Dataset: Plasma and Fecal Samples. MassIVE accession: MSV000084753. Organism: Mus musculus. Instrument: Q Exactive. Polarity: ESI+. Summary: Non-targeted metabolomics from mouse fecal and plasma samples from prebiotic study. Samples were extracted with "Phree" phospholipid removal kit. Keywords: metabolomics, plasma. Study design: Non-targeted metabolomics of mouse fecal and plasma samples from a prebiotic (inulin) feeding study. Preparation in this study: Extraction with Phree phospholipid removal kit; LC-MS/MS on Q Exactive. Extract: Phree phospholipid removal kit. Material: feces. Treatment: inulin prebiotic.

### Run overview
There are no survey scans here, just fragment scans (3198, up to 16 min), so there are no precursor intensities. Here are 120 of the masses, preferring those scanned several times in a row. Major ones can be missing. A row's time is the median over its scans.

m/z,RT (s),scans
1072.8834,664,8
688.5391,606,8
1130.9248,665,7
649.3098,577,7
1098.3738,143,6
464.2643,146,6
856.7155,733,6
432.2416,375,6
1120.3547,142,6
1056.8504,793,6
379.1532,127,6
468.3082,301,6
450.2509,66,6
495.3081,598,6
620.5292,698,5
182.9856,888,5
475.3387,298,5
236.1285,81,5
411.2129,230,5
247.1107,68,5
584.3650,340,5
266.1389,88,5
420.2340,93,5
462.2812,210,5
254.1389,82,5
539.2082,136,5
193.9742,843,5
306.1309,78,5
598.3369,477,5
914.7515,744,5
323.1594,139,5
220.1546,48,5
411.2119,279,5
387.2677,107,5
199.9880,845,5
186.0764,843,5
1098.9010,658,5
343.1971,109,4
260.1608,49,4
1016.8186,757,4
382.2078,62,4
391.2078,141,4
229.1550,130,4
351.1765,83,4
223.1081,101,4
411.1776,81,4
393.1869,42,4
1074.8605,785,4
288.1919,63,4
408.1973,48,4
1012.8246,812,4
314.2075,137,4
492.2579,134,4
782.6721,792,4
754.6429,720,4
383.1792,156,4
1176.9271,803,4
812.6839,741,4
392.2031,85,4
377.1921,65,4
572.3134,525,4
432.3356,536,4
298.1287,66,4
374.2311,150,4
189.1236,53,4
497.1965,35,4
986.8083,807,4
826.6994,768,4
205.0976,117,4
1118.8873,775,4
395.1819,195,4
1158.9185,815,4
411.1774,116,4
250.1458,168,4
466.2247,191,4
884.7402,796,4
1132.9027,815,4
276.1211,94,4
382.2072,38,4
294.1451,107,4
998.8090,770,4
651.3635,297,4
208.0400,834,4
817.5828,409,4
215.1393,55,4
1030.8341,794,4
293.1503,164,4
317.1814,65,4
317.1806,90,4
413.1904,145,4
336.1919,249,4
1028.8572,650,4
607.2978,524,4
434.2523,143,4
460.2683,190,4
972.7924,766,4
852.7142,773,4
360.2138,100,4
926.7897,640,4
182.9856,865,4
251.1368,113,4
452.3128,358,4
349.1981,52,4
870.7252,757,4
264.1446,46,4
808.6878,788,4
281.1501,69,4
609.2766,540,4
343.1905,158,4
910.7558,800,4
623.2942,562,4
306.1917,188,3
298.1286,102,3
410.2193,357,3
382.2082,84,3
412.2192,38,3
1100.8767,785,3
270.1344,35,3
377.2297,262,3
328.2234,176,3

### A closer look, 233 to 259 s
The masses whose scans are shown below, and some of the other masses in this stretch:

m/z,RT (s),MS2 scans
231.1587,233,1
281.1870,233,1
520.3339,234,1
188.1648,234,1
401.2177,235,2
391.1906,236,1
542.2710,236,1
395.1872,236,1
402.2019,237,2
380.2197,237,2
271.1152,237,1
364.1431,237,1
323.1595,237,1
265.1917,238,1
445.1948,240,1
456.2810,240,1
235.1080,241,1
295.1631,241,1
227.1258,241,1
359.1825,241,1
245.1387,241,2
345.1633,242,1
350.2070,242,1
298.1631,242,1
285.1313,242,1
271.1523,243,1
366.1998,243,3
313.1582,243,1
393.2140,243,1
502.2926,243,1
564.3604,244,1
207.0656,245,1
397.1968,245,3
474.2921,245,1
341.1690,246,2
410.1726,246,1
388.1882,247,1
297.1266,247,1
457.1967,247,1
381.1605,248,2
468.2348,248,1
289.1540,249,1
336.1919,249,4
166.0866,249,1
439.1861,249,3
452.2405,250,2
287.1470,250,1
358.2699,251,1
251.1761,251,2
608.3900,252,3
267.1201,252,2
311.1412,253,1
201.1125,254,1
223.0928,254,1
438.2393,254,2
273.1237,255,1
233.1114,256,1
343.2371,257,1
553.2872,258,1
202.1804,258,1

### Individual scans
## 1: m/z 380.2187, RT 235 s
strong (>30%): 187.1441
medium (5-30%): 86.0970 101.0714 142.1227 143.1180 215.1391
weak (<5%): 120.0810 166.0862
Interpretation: C19H30N3O5+; most likely C19H29N3O5 as [M+H]+. No structure assigned. Likely class: Polypeptides.
Candidates for C19H29N3O5 [M+H]+, with the chance of each: 44% Thr-Ile-Phe, CCC(C)C(NC(=O)C(N)C(C)O)C(=O)NC(Cc1ccccc1)C(=O)O; 7% Thr-Leu-Phe, CC(C)CC(NC(=O)C(N)C(C)O)C(=O)NC(Cc1ccccc1)C(=O)O; 49% none of these
Peaks: 86.0970 C5H12N+; 101.0714 C4H9N2O+; 142.1227 C8H16NO+; 143.1180 C7H15N2O+; 187.1441 C9H19N2O2+ loss of C10H11NO3; 215.1391 C10H19N2O3+ loss of C9H11NO2

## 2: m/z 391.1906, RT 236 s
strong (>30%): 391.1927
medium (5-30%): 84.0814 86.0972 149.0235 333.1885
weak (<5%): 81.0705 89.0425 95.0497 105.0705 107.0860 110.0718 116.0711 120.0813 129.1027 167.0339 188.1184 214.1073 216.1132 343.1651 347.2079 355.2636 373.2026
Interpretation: Small ions: 129.1027 C6H13N2O+, 120.0813 C8H10N+, 116.0711 C5H10NO2+, 107.0860 C8H11+, 105.0705 C8H9+, 95.0497 C6H7O+, 86.0972 C5H12N+, 84.0814 C5H10N+, 81.0705 C6H9+. Possible markers: 86.0972 (leucine or isoleucine immonium), 84.0814 (lysine or pipecolate immonium).

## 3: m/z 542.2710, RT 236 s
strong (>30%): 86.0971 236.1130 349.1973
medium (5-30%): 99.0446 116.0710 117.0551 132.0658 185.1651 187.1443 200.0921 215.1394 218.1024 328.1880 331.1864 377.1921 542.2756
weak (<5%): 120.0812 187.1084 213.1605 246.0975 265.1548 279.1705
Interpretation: C25H40N3O10+; most likely C25H39N3O10 as [M+H]+. No structure assigned.
Candidates for C25H39N3O10 [M+H]+, with the chance of each: 8% CCC(C)C(NC(=O)C(NCC(=O)C(O)C(O)C(O)CO)C(C)O)C(=O)NC(Cc1ccccc1)C(=O)O (in silico); 7% CC(C)CC(NC(=O)C(NCC(=O)C(O)C(O)C(O)CO)C(C)O)C(=O)NC(Cc1ccccc1)C(=O)O (in silico); 85% none of these
Peaks: 86.0971 C5H12N+; 99.0446 C5H7O2+; 116.0710 C5H10NO2+; 117.0551 C5H9O3+; 120.0812 C8H10N+; 132.0658 C5H10NO3+; 185.1651 C10H21N2O+; 187.1084 C8H15N2O3+; 187.1443 C9H19N2O2+; 200.0921 C9H14NO4+; 213.1605 C11H21N2O2+; 215.1394 C10H19N2O3+; 218.1024 C9H16NO5+; 236.1130 C9H18NO6+; 246.0975 C10H16NO6+; 265.1548 C14H21N2O3+; 279.1705 C15H23N2O3+; 328.1880 C15H26N3O5+; 331.1864 C15H27N2O6+; 349.1973 C15H29N2O7+ loss of C10H11NO3; 377.1921 C16H29N2O8+ loss of C9H11NO2; 542.2756 C25H40N3O10+ (precursor)

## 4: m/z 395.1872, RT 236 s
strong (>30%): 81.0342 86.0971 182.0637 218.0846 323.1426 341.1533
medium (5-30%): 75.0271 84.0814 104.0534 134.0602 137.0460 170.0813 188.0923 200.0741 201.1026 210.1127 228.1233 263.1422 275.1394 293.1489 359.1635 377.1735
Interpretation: Small ions: 137.0460 C5H5N4O+, 86.0971 C5H12N+, 84.0814 C5H10N+, 81.0342 C5H5O+. Possible markers: 86.0971 (leucine or isoleucine immonium).

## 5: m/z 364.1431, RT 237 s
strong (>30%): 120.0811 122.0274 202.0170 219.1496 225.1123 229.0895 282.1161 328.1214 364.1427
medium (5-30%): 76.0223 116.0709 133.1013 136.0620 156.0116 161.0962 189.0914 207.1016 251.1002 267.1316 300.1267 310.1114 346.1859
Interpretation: C15H26NO7S+; most likely C15H25NO7S as [M+H]+. No structure assigned.
Peaks: 76.0223 C2H6NS+; 116.0709 C5H10NO2+; 120.0811 C8H10N+; 122.0274 C3H8NO2S+; 133.1013 C10H13+; 156.0116 C6H6NO2S+; 161.0962 C11H13O+; 189.0914 C12H13O2+; 202.0170 C7H8NO4S+ loss of C8H18O3; 207.1016 C12H15O3+; 225.1123 C12H17O4+ loss of C3H9NO3S; 229.0895 C11H17O3S+ loss of C4H9NO4; 282.1161 C14H20NO3S+; 300.1267 C14H22NO4S+ loss of CH2O2 + H2O; 310.1114 C15H20NO4S+ loss of 3 H2O; 328.1214 C15H22NO5S+ loss of 2 H2O; 364.1427 C15H26NO7S+ (precursor)

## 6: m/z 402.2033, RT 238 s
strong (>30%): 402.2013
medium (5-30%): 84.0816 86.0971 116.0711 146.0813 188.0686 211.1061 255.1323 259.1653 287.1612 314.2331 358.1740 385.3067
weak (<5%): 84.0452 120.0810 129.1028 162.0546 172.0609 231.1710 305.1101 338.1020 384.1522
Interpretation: Comes out with scan 1, and the two masses fit one molecule, C19H29N3O5, as [M+H]+ there and [M+Na]+ here. Without that clue: Small ions: 146.0813 C6H12NO3+, 129.1028 C6H13N2O+, 120.0810 C8H10N+, 116.0711 C5H10NO2+, 86.0971 C5H12N+, 84.0816 C5H10N+, 84.0452 C4H6NO+. Possible markers: 120.0810 (phenylalanine immonium), 86.0971 (leucine or isoleucine immonium), 84.0816 (lysine or pipecolate immonium).

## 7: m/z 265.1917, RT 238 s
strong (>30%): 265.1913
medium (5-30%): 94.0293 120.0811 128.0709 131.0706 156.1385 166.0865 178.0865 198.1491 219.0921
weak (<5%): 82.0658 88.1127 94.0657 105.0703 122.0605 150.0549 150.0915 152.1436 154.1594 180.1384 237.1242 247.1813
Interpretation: Best ion formula, uncertain: C15H25N2O2+. A better scan would help confirm this.
Peaks: 82.0658 C5H8N+ loss of C10H17NO2; 88.1127 C5H14N+ loss of C10H11NO2; 94.0293 C5H4NO+ loss of C10H21NO; 94.0657 C6H8N+ loss of C9H17NO2; 105.0703 C8H9+ loss of C7H16N2O2; 120.0811 C8H10N+ loss of C7H15NO2; 122.0605 C7H8NO+ loss of C8H17NO; 128.0709 C6H10NO2+ loss of C9H15N; 150.0549 C8H8NO2+ loss of C7H17N; 150.0915 C9H12NO+ loss of C6H13NO; 152.1436 C10H18N+ loss of C5H7NO2; 154.1594 C10H20N+ loss of C5H5NO2; 156.1385 C9H18NO+ loss of C6H7NO; 166.0865 C9H12NO2+ loss of C6H13N; 178.0865 C10H12NO2+ loss of C5H13N; 180.1384 C11H18NO+ loss of C4H7NO; 198.1491 C11H20NO2+ loss of C4H5N; 247.1813 C15H23N2O+ loss of H2O; 265.1913 C15H25N2O2+ (precursor)

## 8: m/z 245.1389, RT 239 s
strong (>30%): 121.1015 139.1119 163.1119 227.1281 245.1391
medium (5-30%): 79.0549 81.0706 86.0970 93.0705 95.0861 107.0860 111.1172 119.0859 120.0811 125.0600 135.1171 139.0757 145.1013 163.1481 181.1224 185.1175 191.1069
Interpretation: Neutral losses: H2O to 227.1281, C2H4O2 to 185.1175, CH2O2 + H2O to 181.1224. Small ions: 139.1119 C9H15O+, 135.1171 C10H15+, 125.0600 C7H9O2+, 121.1015 C9H13+, 120.0811 C8H10N+, 111.1172 C8H15+, 107.0860 C8H11+, 95.0861 C7H11+, 93.0705 C7H9+, 86.0970 C5H12N+, 81.0706 C6H9+, 79.0549 C6H7+. Possible markers: 120.0811 (phenylalanine immonium), 86.0970 (leucine or isoleucine immonium).

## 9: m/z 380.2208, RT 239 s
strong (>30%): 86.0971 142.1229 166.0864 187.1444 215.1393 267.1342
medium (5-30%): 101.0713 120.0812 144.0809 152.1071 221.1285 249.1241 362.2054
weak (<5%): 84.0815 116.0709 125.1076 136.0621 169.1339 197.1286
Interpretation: Tentatively Ile-Thr-Phe, CCC(C)C(N)C(=O)NC(C(=O)NC(Cc1ccccc1)C(=O)O)C(C)O or a related isomer (C19H29N3O5, [M+H]+).
Peaks: 84.0815 C5H10N+; 86.0971 C5H12N+; 101.0713 C4H9N2O+; 116.0709 C5H10NO2+; 120.0812 C8H10N+; 142.1229 C8H16NO+; 144.0809 C10H10N+; 152.1071 C9H14NO+; 166.0864 C9H12NO2+; 169.1339 C9H17N2O+; 187.1444 C9H19N2O2+ loss of C10H11NO3; 215.1393 C10H19N2O3+ loss of C9H11NO2; 221.1285 C12H17N2O2+ loss of C7H13NO3; 249.1241 C13H17N2O3+ loss of C6H13NO2; 267.1342 C13H19N2O4+ loss of C6H11NO

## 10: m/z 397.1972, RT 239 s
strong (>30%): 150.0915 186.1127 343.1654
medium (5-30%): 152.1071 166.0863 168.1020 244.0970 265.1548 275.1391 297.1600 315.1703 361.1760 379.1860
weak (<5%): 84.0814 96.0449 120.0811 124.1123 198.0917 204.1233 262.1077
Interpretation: C19H29N2O7+; most likely C19H28N2O7 as [M+H]+. No structure assigned.
Peaks: 84.0814 C5H10N+; 124.1123 C8H14N+; 150.0915 C9H12NO+; 152.1071 C9H14NO+; 166.0863 C9H12NO2+; 168.1020 C9H14NO2+; 186.1127 C9H16NO3+; 204.1233 C9H18NO4+ loss of C10H11NO3; 265.1548 C14H21N2O3+ loss of C5H8O4; 275.1391 C15H19N2O3+ loss of C4H10O4; 297.1600 C18H21N2O2+; 315.1703 C18H23N2O3+; 343.1654 C19H23N2O4+ loss of 3 H2O; 361.1760 C19H25N2O5+ loss of 2 H2O; 379.1860 C19H27N2O6+ loss of H2O

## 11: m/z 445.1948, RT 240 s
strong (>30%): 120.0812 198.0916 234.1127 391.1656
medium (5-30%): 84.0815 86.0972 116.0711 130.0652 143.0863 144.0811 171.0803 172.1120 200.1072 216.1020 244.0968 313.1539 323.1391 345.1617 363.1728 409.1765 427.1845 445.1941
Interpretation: Best ion formula, uncertain: C23H29N2O7+.
Peaks: 84.0815 C5H10N+; 86.0972 C5H12N+; 116.0711 C5H10NO2+; 120.0812 C8H10N+; 130.0652 C9H8N+; 143.0863 C11H11+; 144.0811 C10H10N+; 171.0803 C12H11O+; 172.1120 C12H14N+; 198.0916 C13H12NO+; 200.1072 C13H14NO+; 216.1020 C13H14NO2+; 234.1127 C13H16NO3+; 244.0968 C14H14NO3+; 313.1539 C18H21N2O3+ loss of C5H8O4; 323.1391 C19H19N2O3+ loss of C4H10O4; 345.1617 C22H21N2O2+; 391.1656 C23H23N2O4+ loss of 3 H2O; 409.1765 C23H25N2O5+ loss of 2 H2O; 445.1941 C23H29N2O7+ (precursor)

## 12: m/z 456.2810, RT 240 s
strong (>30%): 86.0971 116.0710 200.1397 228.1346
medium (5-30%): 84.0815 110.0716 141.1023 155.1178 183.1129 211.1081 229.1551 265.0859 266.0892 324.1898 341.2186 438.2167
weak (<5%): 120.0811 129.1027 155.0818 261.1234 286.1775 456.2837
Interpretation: C21H38N5O6+; most likely C21H37N5O6 as [M+H]+. No structure assigned.
Peaks: 84.0815 C5H10N+; 86.0971 C5H12N+; 110.0716 C5H8N3+; 116.0710 C5H10NO2+; 120.0811 C8H10N+; 129.1027 C6H13N2O+; 141.1023 C7H13N2O+; 155.0818 C7H11N2O2+; 155.1178 C8H15N2O+; 183.1129 C9H15N2O2+; 200.1397 C9H18N3O2+; 211.1081 C10H15N2O3+; 228.1346 C10H18N3O3+; 229.1551 C11H21N2O3+; 286.1775 C13H24N3O4+ loss of C8H14N2O2; 324.1898 C11H26N5O6+ loss of C10H12; 341.2186 C16H29N4O4+ loss of C5H9NO2; 456.2837 C21H38N5O6+ (precursor)

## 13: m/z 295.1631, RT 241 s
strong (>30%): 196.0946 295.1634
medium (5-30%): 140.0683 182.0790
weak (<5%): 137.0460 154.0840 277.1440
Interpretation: C13H24N2NaO4+; most likely C13H24N2O4 as [M+Na]+. No structure assigned. Likely class: Carboxylic acids and derivatives.
Peaks: 140.0683 C5H11NNaO2+ loss of C8H13NO2; 154.0840 C6H13NNaO2+ loss of C7H11NO2; 182.0790 C7H13NNaO3+ loss of C6H11NO; 196.0946 C8H15NNaO3+ loss of C5H9NO; 295.1634 C13H24N2NaO4+ (precursor)

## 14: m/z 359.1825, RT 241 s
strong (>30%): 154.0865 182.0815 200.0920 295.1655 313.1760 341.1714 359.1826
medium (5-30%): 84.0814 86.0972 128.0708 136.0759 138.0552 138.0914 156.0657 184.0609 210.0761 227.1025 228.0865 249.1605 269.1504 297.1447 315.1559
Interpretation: C16H27N2O7+; most likely C16H26N2O7 as [M+H]+. No structure assigned.
Peaks: 84.0814 C5H10N+; 86.0972 C5H12N+; 128.0708 C6H10NO2+; 136.0759 C8H10NO+; 138.0552 C7H8NO2+; 138.0914 C8H12NO+; 154.0865 C8H12NO2+; 156.0657 C7H10NO3+; 182.0815 C9H12NO3+ loss of C7H15NO4; 184.0609 C8H10NO4+ loss of C8H17NO3; 200.0920 C9H14NO4+ loss of C7H13NO3; 210.0761 C10H12NO4+ loss of C6H15NO3; 227.1025 C10H15N2O4+ loss of C6H12O3; 228.0865 C10H14NO5+ loss of C6H13NO2; 249.1605 C14H21N2O2+ loss of C2H6O5; 269.1504 C13H21N2O4+ loss of C3H6O3; 295.1655 C15H23N2O4+ loss of CH2O2 + H2O; 297.1447 C14H21N2O5+ loss of C2H6O2; 313.1760 C15H25N2O5+ loss of CH2O2; 315.1559 C14H23N2O6+ loss of C2H4O; 341.1714 C16H25N2O6+ loss of H2O; 359.1826 C16H27N2O7+ (precursor)

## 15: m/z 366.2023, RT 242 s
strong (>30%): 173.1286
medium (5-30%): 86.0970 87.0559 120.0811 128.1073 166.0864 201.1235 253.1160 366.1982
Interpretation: Tentatively Ser-Leu-Phe, CC(C)CC(NC(=O)C(N)CO)C(=O)NC(Cc1ccccc1)C(=O)O or a related isomer (C18H27N3O5, [M+H]+).
Candidates for C18H27N3O5 [M+H]+, with the chance of each: 26% Ser-Leu-Phe, CC(C)CC(NC(=O)C(N)CO)C(=O)NC(Cc1ccccc1)C(=O)O; 7% Ser-Ile-Phe, CCC(C)C(NC(=O)C(N)CO)C(=O)NC(Cc1ccccc1)C(=O)O; 67% none of these
Peaks: 86.0970 C5H12N+; 87.0559 C3H7N2O+; 120.0811 C8H10N+; 128.1073 C7H14NO+; 166.0864 C9H12NO2+; 173.1286 C8H17N2O2+ loss of C10H11NO3; 201.1235 C9H17N2O3+ loss of C9H11NO2

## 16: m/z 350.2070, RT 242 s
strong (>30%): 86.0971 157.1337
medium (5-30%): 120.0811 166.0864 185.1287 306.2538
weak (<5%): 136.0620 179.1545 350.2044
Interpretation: Likely Ile-Ala-Phe, CCC(C)C(N)C(=O)NC(C)C(=O)NC(Cc1ccccc1)C(=O)O or a close isomer (C18H27N3O4, [M+H]+).
Peaks: 86.0971 C5H12N+; 120.0811 C8H10N+; 157.1337 C8H17N2O+ loss of C10H11NO3; 166.0864 C9H12NO2+ loss of C9H16N2O2; 179.1545 C11H19N2+ loss of C7H9NO4; 185.1287 C9H17N2O2+ loss of C9H11NO2; 350.2044 C18H28N3O4+ (precursor)

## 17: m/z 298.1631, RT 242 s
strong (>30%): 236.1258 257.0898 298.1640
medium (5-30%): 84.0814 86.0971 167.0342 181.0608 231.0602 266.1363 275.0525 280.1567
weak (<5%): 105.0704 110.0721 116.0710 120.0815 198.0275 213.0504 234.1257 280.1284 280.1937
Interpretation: Best ion formula, uncertain: C13H25NNaO5+. This ion alone may not settle the call.
Peaks: 84.0814 C5H10N+; 86.0971 C5H12N+; 105.0704 C8H9+; 116.0710 C5H10NO2+ loss of C8H15NaO3; 120.0815 C8H10N+; 236.1258 C11H19NNaO3+ loss of C2H6O2; 266.1363 C12H21NNaO4+ loss of CH4O; 298.1640 C13H25NNaO5+ (precursor)

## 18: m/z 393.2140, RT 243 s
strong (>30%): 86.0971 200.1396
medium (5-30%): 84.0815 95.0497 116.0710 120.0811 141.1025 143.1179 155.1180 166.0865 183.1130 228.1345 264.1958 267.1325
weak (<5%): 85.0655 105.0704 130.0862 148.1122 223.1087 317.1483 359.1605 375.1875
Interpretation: Tentatively Asn-Ile-Phe, CCC(C)C(NC(=O)C(N)CC(N)=O)C(=O)NC(Cc1ccccc1)C(=O)O or a related isomer (C19H28N4O5, [M+H]+). Likely class: Polypeptides.
Candidates for C19H28N4O5 [M+H]+, with the chance of each: 9% Asn-Ile-Phe, CCC(C)C(NC(=O)C(N)CC(N)=O)C(=O)NC(Cc1ccccc1)C(=O)O; 8% Asn-Leu-Phe, CC(C)CC(NC(=O)C(N)CC(N)=O)C(=O)NC(Cc1ccccc1)C(=O)O; 83% none of these
Peaks: 84.0815 C5H10N+; 85.0655 C5H9O+; 86.0971 C5H12N+; 95.0497 C6H7O+; 116.0710 C5H10NO2+; 120.0811 C8H10N+; 130.0862 C6H12NO2+; 141.1025 C7H13N2O+; 143.1179 C7H15N2O+; 155.1180 C8H15N2O+; 166.0865 C9H12NO2+; 183.1130 C9H15N2O2+; 200.1396 C9H18N3O2+ loss of C10H11NO3; 228.1345 C10H18N3O3+ loss of C9H11NO2; 264.1958 C16H26NO2+ loss of C3H3N3O3

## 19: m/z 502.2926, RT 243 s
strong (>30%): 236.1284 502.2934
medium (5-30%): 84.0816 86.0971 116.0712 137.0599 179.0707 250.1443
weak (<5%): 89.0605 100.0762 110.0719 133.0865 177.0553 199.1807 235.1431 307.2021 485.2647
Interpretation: C27H40N3O6+; most likely C27H39N3O6 as [M+H]+. No structure assigned. Likely class: Phenols.
Candidates for C27H39N3O6 [M+H]+, with the chance of each: 11% COc1cc(CCC(=O)NCCCCNCCCNC(=O)CCc2ccc(O)c(OC)c2)ccc1O (in silico); 7% COc1ccc(CCC(=O)NCCCCNCCCNC(=O)CCc2ccc(OC)c(O)c2)cc1O (in silico); 82% none of these
Peaks: 84.0816 C5H10N+; 86.0971 C5H12N+; 100.0762 C5H10NO+; 116.0712 C5H10NO2+; 137.0599 C8H9O2+; 179.0707 C10H11O3+; 236.1284 C13H18NO3+; 250.1443 C14H20NO3+; 307.2021 C17H27N2O3+ loss of C10H13NO3; 485.2647 C27H37N2O6+ loss of NH3; 502.2934 C27H40N3O6+ (precursor)

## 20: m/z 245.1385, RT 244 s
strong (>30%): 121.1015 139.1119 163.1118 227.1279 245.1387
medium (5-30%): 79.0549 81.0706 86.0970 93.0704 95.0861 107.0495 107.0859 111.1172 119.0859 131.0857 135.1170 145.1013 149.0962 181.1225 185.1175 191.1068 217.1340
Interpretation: Best formula C12H20O5 as [M+H]+; not identified further.
Peaks: 79.0549 C6H7+ loss of C6H14O5; 81.0706 C6H9+ loss of C6H12O5; 93.0704 C7H9+ loss of C5H12O5; 95.0861 C7H11+ loss of C5H10O5; 107.0495 C7H7O+; 107.0859 C8H11+ loss of C4H10O5; 111.1172 C8H15+ loss of C4H6O5; 119.0859 C9H11+; 121.1015 C9H13+ loss of C3H8O5; 131.0857 C10H11+; 135.1170 C10H15+ loss of C2H6O5; 139.1119 C9H15O+ loss of C3H6O4; 145.1013 C11H13+; 149.0962 C10H13O+; 163.1118 C11H15O+; 181.1225 C11H17O2+ loss of CH2O2 + H2O; 185.1175 C10H17O3+ loss of C2H4O2; 191.1068 C12H15O2+ loss of 3 H2O; 227.1279 C12H19O4+ loss of H2O; 245.1387 C12H21O5+ (precursor)

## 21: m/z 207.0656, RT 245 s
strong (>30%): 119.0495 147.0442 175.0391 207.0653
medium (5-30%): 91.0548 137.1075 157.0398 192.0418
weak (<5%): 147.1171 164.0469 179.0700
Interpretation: Level 2: Sinapic acid | C11H12O5 | [M+H-H2O]+ | c1(OC)cc(C=CC(=O)O)cc(OC)c1O No standard was run, so an isomer is possible.
Peaks: 91.0548 C7H7+ benzyl/tropylium; 119.0495 C8H7O+ loss of C3H4O3; 147.0442 C9H7O2+ coumaroyl acylium; 175.0391 C10H7O3+ loss of CH4O; 179.0700 C10H11O3+ loss of CO; 192.0418 C10H8O4+•; 207.0653 C11H11O4+ (precursor)

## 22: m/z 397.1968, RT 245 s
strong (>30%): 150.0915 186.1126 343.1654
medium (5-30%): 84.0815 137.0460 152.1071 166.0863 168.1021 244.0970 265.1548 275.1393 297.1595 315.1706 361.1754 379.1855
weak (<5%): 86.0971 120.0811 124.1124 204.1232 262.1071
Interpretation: C19H29N2O7+; most likely C19H28N2O7 as [M+H]+. No structure assigned.
Peaks: 84.0815 C5H10N+; 86.0971 C5H12N+; 120.0811 C8H10N+; 124.1124 C8H14N+; 150.0915 C9H12NO+; 152.1071 C9H14NO+; 166.0863 C9H12NO2+; 168.1021 C9H14NO2+; 186.1126 C9H16NO3+; 265.1548 C14H21N2O3+ loss of C5H8O4; 275.1393 C15H19N2O3+ loss of C4H10O4; 297.1595 C18H21N2O2+; 315.1706 C18H23N2O3+; 343.1654 C19H23N2O4+ loss of 3 H2O; 361.1754 C19H25N2O5+ loss of 2 H2O; 379.1855 C19H27N2O6+ loss of H2O

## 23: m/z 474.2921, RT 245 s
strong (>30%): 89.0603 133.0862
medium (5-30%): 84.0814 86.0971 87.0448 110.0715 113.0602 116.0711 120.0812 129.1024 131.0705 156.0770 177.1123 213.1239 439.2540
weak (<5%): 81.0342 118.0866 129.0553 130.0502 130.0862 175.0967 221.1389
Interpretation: Ion formula C20H44NO11+; adduct and structure open.
Peaks: 87.0448 C4H7O2+; 89.0603 C4H9O2+; 113.0602 C6H9O2+; 131.0705 C6H11O3+; 133.0862 C6H13O3+; 177.1123 C8H17O4+; 439.2540 C20H39O10+ loss of H2O + NH3

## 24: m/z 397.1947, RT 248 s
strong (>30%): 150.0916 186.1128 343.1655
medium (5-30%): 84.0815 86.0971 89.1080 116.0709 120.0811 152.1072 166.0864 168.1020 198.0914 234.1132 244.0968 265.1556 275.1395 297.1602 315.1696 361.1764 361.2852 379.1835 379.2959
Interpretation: C19H29N2O7+; most likely C19H28N2O7 as [M+H]+. No structure assigned.
Peaks: 84.0815 C5H10N+; 86.0971 C5H12N+; 89.1080 C4H13N2+; 116.0709 C5H10NO2+; 120.0811 C8H10N+; 150.0916 C9H12NO+; 152.1072 C9H14NO+; 166.0864 C9H12NO2+; 168.1020 C9H14NO2+; 186.1128 C9H16NO3+; 198.0914 C13H12NO+; 234.1132 C13H16NO3+ loss of C6H13NO4; 265.1556 C14H21N2O3+ loss of C5H8O4; 275.1395 C15H19N2O3+ loss of C4H10O4; 297.1602 C18H21N2O2+; 315.1696 C18H23N2O3+; 343.1655 C19H23N2O4+ loss of 3 H2O; 361.1764 C19H25N2O5+ loss of 2 H2O

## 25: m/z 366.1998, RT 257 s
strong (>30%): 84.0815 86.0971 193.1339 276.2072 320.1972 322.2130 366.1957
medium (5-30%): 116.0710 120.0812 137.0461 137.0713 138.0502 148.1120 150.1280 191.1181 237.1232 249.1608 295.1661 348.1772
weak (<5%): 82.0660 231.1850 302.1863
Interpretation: Small ions: 150.1280 C10H16N+, 148.1120 C10H14N+, 137.0713 C7H9N2O+, 137.0461 C5H5N4O+, 120.0812 C8H10N+, 116.0710 C5H10NO2+, 86.0971 C5H12N+, 84.0815 C5H10N+. Possible markers: 120.0812 (phenylalanine immonium), 86.0971 (leucine or isoleucine immonium), 84.0815 (lysine or pipecolate immonium).

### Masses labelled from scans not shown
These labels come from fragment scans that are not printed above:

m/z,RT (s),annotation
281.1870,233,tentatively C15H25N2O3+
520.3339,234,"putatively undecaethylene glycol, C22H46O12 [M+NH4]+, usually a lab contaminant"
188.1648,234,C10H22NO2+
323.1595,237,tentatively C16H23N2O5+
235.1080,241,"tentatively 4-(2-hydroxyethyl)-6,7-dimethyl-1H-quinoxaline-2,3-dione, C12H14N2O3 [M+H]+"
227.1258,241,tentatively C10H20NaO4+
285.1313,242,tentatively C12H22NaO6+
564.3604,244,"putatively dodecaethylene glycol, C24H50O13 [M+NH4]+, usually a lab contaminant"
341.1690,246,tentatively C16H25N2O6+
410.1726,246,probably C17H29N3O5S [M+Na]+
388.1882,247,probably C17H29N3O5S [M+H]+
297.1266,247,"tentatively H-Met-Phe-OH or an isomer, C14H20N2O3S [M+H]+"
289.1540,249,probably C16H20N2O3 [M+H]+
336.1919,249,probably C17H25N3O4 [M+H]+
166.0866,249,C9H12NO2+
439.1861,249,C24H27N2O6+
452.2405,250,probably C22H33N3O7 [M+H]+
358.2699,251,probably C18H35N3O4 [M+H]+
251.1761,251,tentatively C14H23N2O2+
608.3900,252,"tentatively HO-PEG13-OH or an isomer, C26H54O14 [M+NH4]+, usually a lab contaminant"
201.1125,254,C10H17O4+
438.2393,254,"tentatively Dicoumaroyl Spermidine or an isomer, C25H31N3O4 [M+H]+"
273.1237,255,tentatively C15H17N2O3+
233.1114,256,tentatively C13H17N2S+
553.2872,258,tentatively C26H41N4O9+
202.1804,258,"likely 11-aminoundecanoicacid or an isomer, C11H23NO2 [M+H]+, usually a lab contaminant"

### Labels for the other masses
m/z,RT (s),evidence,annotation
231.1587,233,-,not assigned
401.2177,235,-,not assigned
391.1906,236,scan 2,not assigned
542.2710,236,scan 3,probably C25H39N3O10 [M+H]+
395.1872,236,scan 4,not assigned
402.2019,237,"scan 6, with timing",probably [M+Na]+ of the molecule that gives 380.2197 (tentatively Ile-Thr-Phe or an isomer)
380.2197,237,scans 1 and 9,"tentatively Ile-Thr-Phe or an isomer, C19H29N3O5 [M+H]+"
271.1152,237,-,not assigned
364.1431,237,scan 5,probably C15H25NO7S [M+H]+
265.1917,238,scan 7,tentatively C15H25N2O2+
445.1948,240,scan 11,tentatively C23H29N2O7+
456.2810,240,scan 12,probably C21H37N5O6 [M+H]+
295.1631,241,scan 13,probably C13H24N2O4 [M+Na]+
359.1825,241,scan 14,probably C16H26N2O7 [M+H]+
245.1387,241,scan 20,probably C12H20O5 [M+H]+
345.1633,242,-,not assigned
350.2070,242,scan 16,"likely Ile-Ala-Phe or an isomer, C18H27N3O4 [M+H]+"
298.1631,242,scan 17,tentatively C13H25NNaO5+
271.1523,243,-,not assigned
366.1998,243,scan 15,"tentatively Ser-Leu-Phe or an isomer, C18H27N3O5 [M+H]+"
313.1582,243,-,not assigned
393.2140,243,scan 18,"tentatively Asn-Ile-Phe or an isomer, C19H28N4O5 [M+H]+"
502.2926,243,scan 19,probably C27H39N3O6 [M+H]+
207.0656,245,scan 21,"putatively Sinapic acid, C11H12O5 [M+H-H2O]+"
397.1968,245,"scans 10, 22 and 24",probably C19H28N2O7 [M+H]+
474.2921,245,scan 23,C20H44NO11+
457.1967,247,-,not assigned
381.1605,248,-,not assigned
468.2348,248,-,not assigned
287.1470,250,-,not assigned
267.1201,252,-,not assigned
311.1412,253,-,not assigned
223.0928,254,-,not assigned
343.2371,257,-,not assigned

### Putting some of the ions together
- At 237 s, 2 masses probably come from one molecule, tentatively Ile-Thr-Phe or an isomer (C19H29N3O5): 380.2197 [M+H]+ and 402.2019 [M+Na]+.